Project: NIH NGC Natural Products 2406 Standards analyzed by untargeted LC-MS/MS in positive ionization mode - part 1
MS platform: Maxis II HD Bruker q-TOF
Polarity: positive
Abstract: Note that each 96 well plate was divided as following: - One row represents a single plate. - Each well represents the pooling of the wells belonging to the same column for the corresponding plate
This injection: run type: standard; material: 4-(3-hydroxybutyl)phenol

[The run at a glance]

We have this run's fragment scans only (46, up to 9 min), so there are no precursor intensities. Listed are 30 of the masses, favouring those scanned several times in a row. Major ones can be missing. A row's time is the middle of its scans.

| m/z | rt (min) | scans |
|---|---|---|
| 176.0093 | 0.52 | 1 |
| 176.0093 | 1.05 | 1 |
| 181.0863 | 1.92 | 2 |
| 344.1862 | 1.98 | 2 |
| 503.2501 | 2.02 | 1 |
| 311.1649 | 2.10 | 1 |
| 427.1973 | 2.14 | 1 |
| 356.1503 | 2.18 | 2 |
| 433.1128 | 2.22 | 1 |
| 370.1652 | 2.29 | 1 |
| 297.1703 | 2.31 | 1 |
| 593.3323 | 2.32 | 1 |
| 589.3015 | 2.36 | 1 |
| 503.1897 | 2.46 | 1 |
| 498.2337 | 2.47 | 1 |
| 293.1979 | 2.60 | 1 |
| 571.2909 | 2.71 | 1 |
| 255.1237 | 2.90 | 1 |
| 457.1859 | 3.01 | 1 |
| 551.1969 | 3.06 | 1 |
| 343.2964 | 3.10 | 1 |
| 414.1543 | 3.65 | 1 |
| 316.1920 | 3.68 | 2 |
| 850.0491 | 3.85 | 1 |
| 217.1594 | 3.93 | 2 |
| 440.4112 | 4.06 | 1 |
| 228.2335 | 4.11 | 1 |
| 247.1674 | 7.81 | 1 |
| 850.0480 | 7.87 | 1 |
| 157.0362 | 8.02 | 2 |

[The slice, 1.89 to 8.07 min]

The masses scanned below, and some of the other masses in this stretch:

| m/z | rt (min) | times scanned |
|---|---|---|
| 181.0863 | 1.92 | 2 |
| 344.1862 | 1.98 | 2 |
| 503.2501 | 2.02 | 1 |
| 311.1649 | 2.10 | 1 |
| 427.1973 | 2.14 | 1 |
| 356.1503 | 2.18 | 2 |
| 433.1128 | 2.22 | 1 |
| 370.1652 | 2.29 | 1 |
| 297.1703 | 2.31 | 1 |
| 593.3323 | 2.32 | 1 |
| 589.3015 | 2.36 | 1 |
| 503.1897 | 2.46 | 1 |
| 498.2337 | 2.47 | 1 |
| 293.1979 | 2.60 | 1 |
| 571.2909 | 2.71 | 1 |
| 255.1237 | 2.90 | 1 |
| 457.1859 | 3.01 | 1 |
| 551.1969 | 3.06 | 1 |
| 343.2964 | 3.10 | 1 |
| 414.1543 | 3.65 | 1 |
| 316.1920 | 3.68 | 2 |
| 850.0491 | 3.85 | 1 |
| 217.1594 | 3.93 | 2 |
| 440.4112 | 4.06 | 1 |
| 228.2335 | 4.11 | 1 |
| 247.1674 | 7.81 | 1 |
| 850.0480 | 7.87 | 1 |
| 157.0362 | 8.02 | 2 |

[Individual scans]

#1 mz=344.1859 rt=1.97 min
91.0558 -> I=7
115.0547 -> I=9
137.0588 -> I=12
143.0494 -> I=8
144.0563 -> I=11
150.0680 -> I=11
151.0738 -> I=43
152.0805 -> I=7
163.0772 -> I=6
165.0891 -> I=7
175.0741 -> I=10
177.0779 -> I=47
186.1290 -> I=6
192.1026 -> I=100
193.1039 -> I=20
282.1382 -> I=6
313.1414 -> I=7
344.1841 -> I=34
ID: The ion is C20H26NO4+. Likely class: Isoquinolines and derivatives.
Peaks:
- 91.0558 C7H7+
- 115.0547 C9H7+
- 137.0588 C8H9O2+
- 143.0494 C10H7O+
- 151.0738 C9H11O2+
- 163.0772 C10H11O2+
- 175.0741 C11H11O2+
- 186.1290 C13H16N+
- 192.1026 C11H14NO2+
- 313.1414 C19H21O4+ (loss of CH5N)
- 344.1841 C20H26NO4+ precursor

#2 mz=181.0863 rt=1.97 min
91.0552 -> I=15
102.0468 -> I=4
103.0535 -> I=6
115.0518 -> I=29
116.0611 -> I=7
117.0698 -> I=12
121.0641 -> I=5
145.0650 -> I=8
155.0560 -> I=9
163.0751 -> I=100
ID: Ion C10H13O3+, likely [M+H]+ of C10H12O3; structure open.
Possible structures for C10H12O3 [M+H]+ (probability):
- 1-[4-hydroxy-3-(2-hydroxyethyl)phenyl]ethanone, CC(=O)c1ccc(O)c(CCO)c1: 0.26
- not listed: 0.74
Peaks:
- 91.0552 C7H7+ (loss of C3H6O3)
- 103.0535 C8H7+ (loss of C2H6O3)
- 117.0698 C9H9+ (loss of CH2O2 + H2O)
- 121.0641 C8H9O+ (loss of C2H4O2)
- 145.0650 C10H9O+ (loss of 2 H2O)
- 163.0751 C10H11O2+ (loss of H2O)

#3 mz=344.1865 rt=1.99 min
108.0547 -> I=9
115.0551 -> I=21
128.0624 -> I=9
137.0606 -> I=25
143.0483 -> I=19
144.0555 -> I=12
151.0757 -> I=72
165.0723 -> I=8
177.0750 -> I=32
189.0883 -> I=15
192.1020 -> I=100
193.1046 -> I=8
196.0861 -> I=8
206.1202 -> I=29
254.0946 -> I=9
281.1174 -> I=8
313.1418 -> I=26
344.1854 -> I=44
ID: The ion is C20H26NO4+. Likely class: Isoquinolines and derivatives.
Peaks:
- 115.0551 C9H7+
- 137.0606 C8H9O2+
- 143.0483 C10H7O+
- 151.0757 C9H11O2+
- 192.1020 C11H14NO2+
- 281.1174 C18H17O3+
- 313.1418 C19H21O4+ (loss of CH5N)
- 344.1854 C20H26NO4+ precursor

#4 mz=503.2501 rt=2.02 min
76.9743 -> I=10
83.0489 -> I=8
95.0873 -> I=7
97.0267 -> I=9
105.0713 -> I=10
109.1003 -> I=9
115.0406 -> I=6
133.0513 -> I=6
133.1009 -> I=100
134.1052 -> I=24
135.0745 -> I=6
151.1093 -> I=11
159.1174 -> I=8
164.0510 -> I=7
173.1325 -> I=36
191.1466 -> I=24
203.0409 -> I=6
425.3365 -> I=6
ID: Ion C24H39O11+, likely [M+H]+ of C24H38O11; structure open.
Possible structures for C24H38O11 [M+H]+ (probability):
- CC1=CC(=O)CC(C)(C)C1C=CC(C)OC1OC(CO)C(O)C(O)C1OC1OCC(O)(CO)C1O: 0.06
- CC1=CC(=O)CC(C)(C)C1C=CC(C)OC1OC(COC2OC(CO)C(O)C2O)C(O)C(O)C1O: 0.05
- not listed: 0.89
Peaks:
- 83.0489 C5H7O+
- 95.0873 C7H11+
- 97.0267 C5H5O2+
- 105.0713 C8H9+
- 109.1003 C8H13+
- 115.0406 C5H7O3+
- 133.0513 C5H9O4+
- 133.1009 C10H13+
- 159.1174 C12H15+
- 173.1325 C13H17+

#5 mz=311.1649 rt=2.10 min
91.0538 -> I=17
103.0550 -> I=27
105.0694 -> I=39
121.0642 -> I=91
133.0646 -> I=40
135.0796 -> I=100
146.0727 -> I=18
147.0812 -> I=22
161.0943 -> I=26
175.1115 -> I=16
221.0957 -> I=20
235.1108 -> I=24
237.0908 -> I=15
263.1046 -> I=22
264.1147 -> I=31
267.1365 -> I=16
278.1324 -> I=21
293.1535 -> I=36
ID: The ion is C20H23O3+.
Peaks:
- 91.0538 C7H7+
- 103.0550 C8H7+
- 105.0694 C8H9+
- 121.0642 C8H9O+
- 133.0646 C9H9O+
- 135.0796 C9H11O+
- 147.0812 C10H11O+
- 161.0943 C11H13O+
- 175.1115 C12H15O+
- 221.0957 C16H13O+ (loss of C4H10O2)
- 235.1108 C17H15O+ (loss of C3H8O2)
- 237.0908 C16H13O2+ (loss of C4H10O)
- 263.1046 C18H15O2+
- 267.1365 C18H19O2+ (loss of C2H4O)
- 293.1535 C20H21O2+ (loss of H2O)

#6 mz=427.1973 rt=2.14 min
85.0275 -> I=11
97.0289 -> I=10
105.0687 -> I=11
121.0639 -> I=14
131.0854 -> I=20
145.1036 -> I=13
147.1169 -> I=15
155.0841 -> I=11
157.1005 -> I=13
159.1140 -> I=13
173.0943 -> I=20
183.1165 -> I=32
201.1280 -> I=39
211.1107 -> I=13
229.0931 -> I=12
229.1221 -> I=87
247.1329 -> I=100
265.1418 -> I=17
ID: Ion C21H31O9+, likely [M+H]+ of C21H30O9; structure open.
Peaks:
- 85.0275 C4H5O2+
- 97.0289 C5H5O2+
- 105.0687 C8H9+
- 121.0639 C8H9O+
- 131.0854 C10H11+
- 147.1169 C11H15+
- 155.0841 C12H11+
- 157.1005 C12H13+
- 173.0943 C12H13O+
- 183.1165 C14H15+
- 201.1280 C14H17O+
- 211.1107 C15H15O+
- 229.0931 C7H17O8+
- 229.1221 C15H17O2+
- 247.1329 C15H19O3+
- 265.1418 C15H21O4+

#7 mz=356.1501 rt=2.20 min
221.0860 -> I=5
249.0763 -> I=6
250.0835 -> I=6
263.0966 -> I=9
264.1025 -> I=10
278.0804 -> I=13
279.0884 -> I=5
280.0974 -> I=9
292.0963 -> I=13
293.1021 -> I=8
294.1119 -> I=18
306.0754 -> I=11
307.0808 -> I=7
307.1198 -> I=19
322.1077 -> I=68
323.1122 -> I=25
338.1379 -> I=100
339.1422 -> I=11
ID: [M+H]+ of C20H21NO5; best candidate, uncertain: COc1ccc(C(O)c2nccc3cc(OC)c(OC)cc23)cc1OC.
Possible structures for C20H21NO5 [M+H]+ (probability):
- COc1ccc(C(O)c2nccc3cc(OC)c(OC)cc23)cc1OC: 0.55
- not listed: 0.45
Peaks:
- 249.0763 C13H13O5+
- 264.1025 C17H14NO2+ (loss of C3H8O3)
- 278.0804 C17H12NO3+
- 280.0974 C17H14NO3+ (loss of C3H8O2)
- 292.0963 C18H14NO3+
- 294.1119 C18H16NO3+ (loss of C2H6O2)
- 322.1077 C19H16NO4+
- 338.1379 C20H20NO4+ (loss of H2O)

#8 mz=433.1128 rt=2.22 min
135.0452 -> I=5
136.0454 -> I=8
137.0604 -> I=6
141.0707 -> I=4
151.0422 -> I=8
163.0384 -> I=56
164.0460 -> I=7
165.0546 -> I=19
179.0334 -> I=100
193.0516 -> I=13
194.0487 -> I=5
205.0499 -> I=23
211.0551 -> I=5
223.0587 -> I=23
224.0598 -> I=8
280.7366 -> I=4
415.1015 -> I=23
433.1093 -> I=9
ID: Ion formula probably C21H21O10+.
Peaks:
- 135.0452 C8H7O2+
- 137.0604 C8H9O2+
- 141.0707 C11H9+
- 163.0384 C9H7O3+
- 165.0546 C9H9O3+
- 179.0334 C9H7O4+
- 193.0516 C10H9O4+
- 205.0499 C11H9O4+
- 223.0587 C11H11O5+
- 415.1015 C21H19O9+ (loss of H2O)
- 433.1093 C21H21O10+ precursor

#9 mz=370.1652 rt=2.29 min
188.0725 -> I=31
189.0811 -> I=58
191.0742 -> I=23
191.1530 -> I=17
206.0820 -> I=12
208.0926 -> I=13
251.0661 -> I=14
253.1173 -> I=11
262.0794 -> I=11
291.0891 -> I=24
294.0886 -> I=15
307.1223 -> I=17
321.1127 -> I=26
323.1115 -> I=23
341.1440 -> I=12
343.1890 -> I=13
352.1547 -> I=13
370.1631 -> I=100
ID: Ion formula probably C21H24NO5+.

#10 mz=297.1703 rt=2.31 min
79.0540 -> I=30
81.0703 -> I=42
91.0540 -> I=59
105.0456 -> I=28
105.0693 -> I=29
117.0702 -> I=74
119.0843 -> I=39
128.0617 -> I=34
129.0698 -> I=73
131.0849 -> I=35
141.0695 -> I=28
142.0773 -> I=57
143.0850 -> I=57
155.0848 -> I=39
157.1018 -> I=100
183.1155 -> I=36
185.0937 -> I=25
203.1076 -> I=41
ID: Ion C16H25O5+, likely [M+H]+ of C16H24O5; structure open.
Possible structures for C16H24O5 [M+H]+ (probability):
- CC(=O)CCCC=CC1CC(O)CC1C(O)C=CC(=O)O: 0.49
- CC(=O)C=CC1C(O)CC(=O)C1CCCCCCC(=O)O: 0.12
- not listed: 0.39
Peaks:
- 79.0540 C6H7+
- 81.0703 C6H9+
- 91.0540 C7H7+
- 105.0693 C8H9+
- 117.0702 C9H9+
- 119.0843 C9H11+
- 129.0698 C10H9+
- 131.0849 C10H11+
- 141.0695 C11H9+
- 143.0850 C11H11+
- 155.0848 C12H11+
- 157.1018 C12H13+
- 183.1155 C14H15+
- 203.1076 C13H15O2+

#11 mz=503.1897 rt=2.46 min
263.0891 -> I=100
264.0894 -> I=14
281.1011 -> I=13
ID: The ion is C24H32NaO10+.

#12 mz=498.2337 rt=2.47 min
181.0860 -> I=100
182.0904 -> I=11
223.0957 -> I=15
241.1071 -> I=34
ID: The ion is C24H36NO10+. This ion alone may not settle the call.
Peaks:
- 181.0860 C10H13O3+
- 223.0957 C12H15O4+
- 241.1071 C12H17O5+

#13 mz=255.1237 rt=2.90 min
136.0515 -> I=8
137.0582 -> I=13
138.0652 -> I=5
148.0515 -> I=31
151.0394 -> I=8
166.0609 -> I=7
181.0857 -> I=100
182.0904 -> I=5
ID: Ion C13H19O5+, likely [M+H]+ of C13H18O5; structure open.
Possible structures for C13H18O5 [M+H]+ (probability):
- ethyl 2-(3,4,5-trimethoxyphenyl)acetate, CCOC(=O)Cc1cc(OC)c(OC)c(OC)c1: 0.23
- Methyl 3-(2,4,5-trimethoxyphenyl)propanoate, COC(=O)CCc1cc(OC)c(OC)cc1OC: 0.05
- not listed: 0.72
Peaks:
- 137.0582 C8H9O2+
- 151.0394 C8H7O3+
- 181.0857 C10H13O3+ (loss of C3H6O2)

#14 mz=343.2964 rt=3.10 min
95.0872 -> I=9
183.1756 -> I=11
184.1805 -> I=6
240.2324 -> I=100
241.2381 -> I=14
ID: The ion is C19H39N2O3+. Likely class: Carboxylic acids and derivatives.
Peaks:
- 95.0872 C7H11+
- 183.1756 C12H23O+
- 240.2324 C15H30NO+

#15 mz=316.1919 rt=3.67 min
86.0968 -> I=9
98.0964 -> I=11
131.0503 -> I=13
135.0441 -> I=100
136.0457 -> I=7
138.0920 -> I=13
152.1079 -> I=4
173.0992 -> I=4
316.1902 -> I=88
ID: Likely piperettine, O=C(CCCCC=Cc1ccc2c(c1)OCO2)N1CCCCC1 or a close isomer (C19H25NO3, [M+H]+). Likely class: Benzodioxoles.
Possible structures (probability):
- piperettine, O=C(CCCCC=Cc1ccc2c(c1)OCO2)N1CCCCC1 as [M+H]+: 0.43
- C=CC(C)(C)c1cc2cc(CC=C(C)C)c(O)cc2oc1=O as [M+NH4]+: 0.06
- not listed: 0.51
Peaks:
- 86.0968 C5H12N+
- 98.0964 C6H12N+
- 131.0503 C9H7O+
- 135.0441 C8H7O2+
- 138.0920 C8H12NO+
- 152.1079 C9H14NO+
- 316.1902 C19H26NO3+ precursor

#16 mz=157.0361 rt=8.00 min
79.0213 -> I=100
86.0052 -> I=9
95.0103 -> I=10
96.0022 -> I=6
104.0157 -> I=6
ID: The ion is C4H13O2S2+.
Peaks:
- 79.0213 C2H7OS+ (loss of C2H6OS)

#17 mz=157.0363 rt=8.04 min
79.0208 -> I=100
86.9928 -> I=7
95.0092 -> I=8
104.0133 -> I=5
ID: The ion is C4H13O2S2+.
Peaks:
- 79.0208 C2H7OS+ (loss of C2H6OS)

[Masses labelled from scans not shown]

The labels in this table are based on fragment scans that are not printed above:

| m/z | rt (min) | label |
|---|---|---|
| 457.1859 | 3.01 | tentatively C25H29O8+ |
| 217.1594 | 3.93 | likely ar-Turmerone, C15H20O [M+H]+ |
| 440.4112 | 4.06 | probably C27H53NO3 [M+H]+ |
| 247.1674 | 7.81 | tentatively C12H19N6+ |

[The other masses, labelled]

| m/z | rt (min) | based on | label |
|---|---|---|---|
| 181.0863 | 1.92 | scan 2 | probably C10H12O3 [M+H]+ |
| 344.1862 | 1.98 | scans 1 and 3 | C20H26NO4+ |
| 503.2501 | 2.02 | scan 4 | probably C24H38O11 [M+H]+ |
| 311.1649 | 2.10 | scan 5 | C20H23O3+ |
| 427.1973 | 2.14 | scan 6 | probably C21H30O9 [M+H]+ |
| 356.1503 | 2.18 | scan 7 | tentatively COc1ccc(C(O)c2nccc3cc(OC)c(OC)cc23)cc1OC, C20H21NO5 [M+H]+ |
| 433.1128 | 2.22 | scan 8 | tentatively C21H21O10+ |
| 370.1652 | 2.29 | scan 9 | tentatively C21H24NO5+ |
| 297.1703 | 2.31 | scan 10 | probably C16H24O5 [M+H]+ |
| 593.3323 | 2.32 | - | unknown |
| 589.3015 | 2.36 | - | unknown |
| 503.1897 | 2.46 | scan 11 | C24H32NaO10+ |
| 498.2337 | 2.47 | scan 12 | probably C24H36NO10+ |
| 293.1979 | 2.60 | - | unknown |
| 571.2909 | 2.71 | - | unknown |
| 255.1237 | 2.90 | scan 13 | probably C13H18O5 [M+H]+ |
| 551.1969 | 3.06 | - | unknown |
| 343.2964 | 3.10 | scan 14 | C19H39N2O3+ |
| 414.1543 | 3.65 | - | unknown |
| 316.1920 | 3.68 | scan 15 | likely piperettine or an isomer, C19H25NO3 [M+H]+ |
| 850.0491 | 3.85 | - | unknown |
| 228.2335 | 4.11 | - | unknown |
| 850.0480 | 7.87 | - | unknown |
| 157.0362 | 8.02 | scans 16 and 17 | C4H13O2S2+ |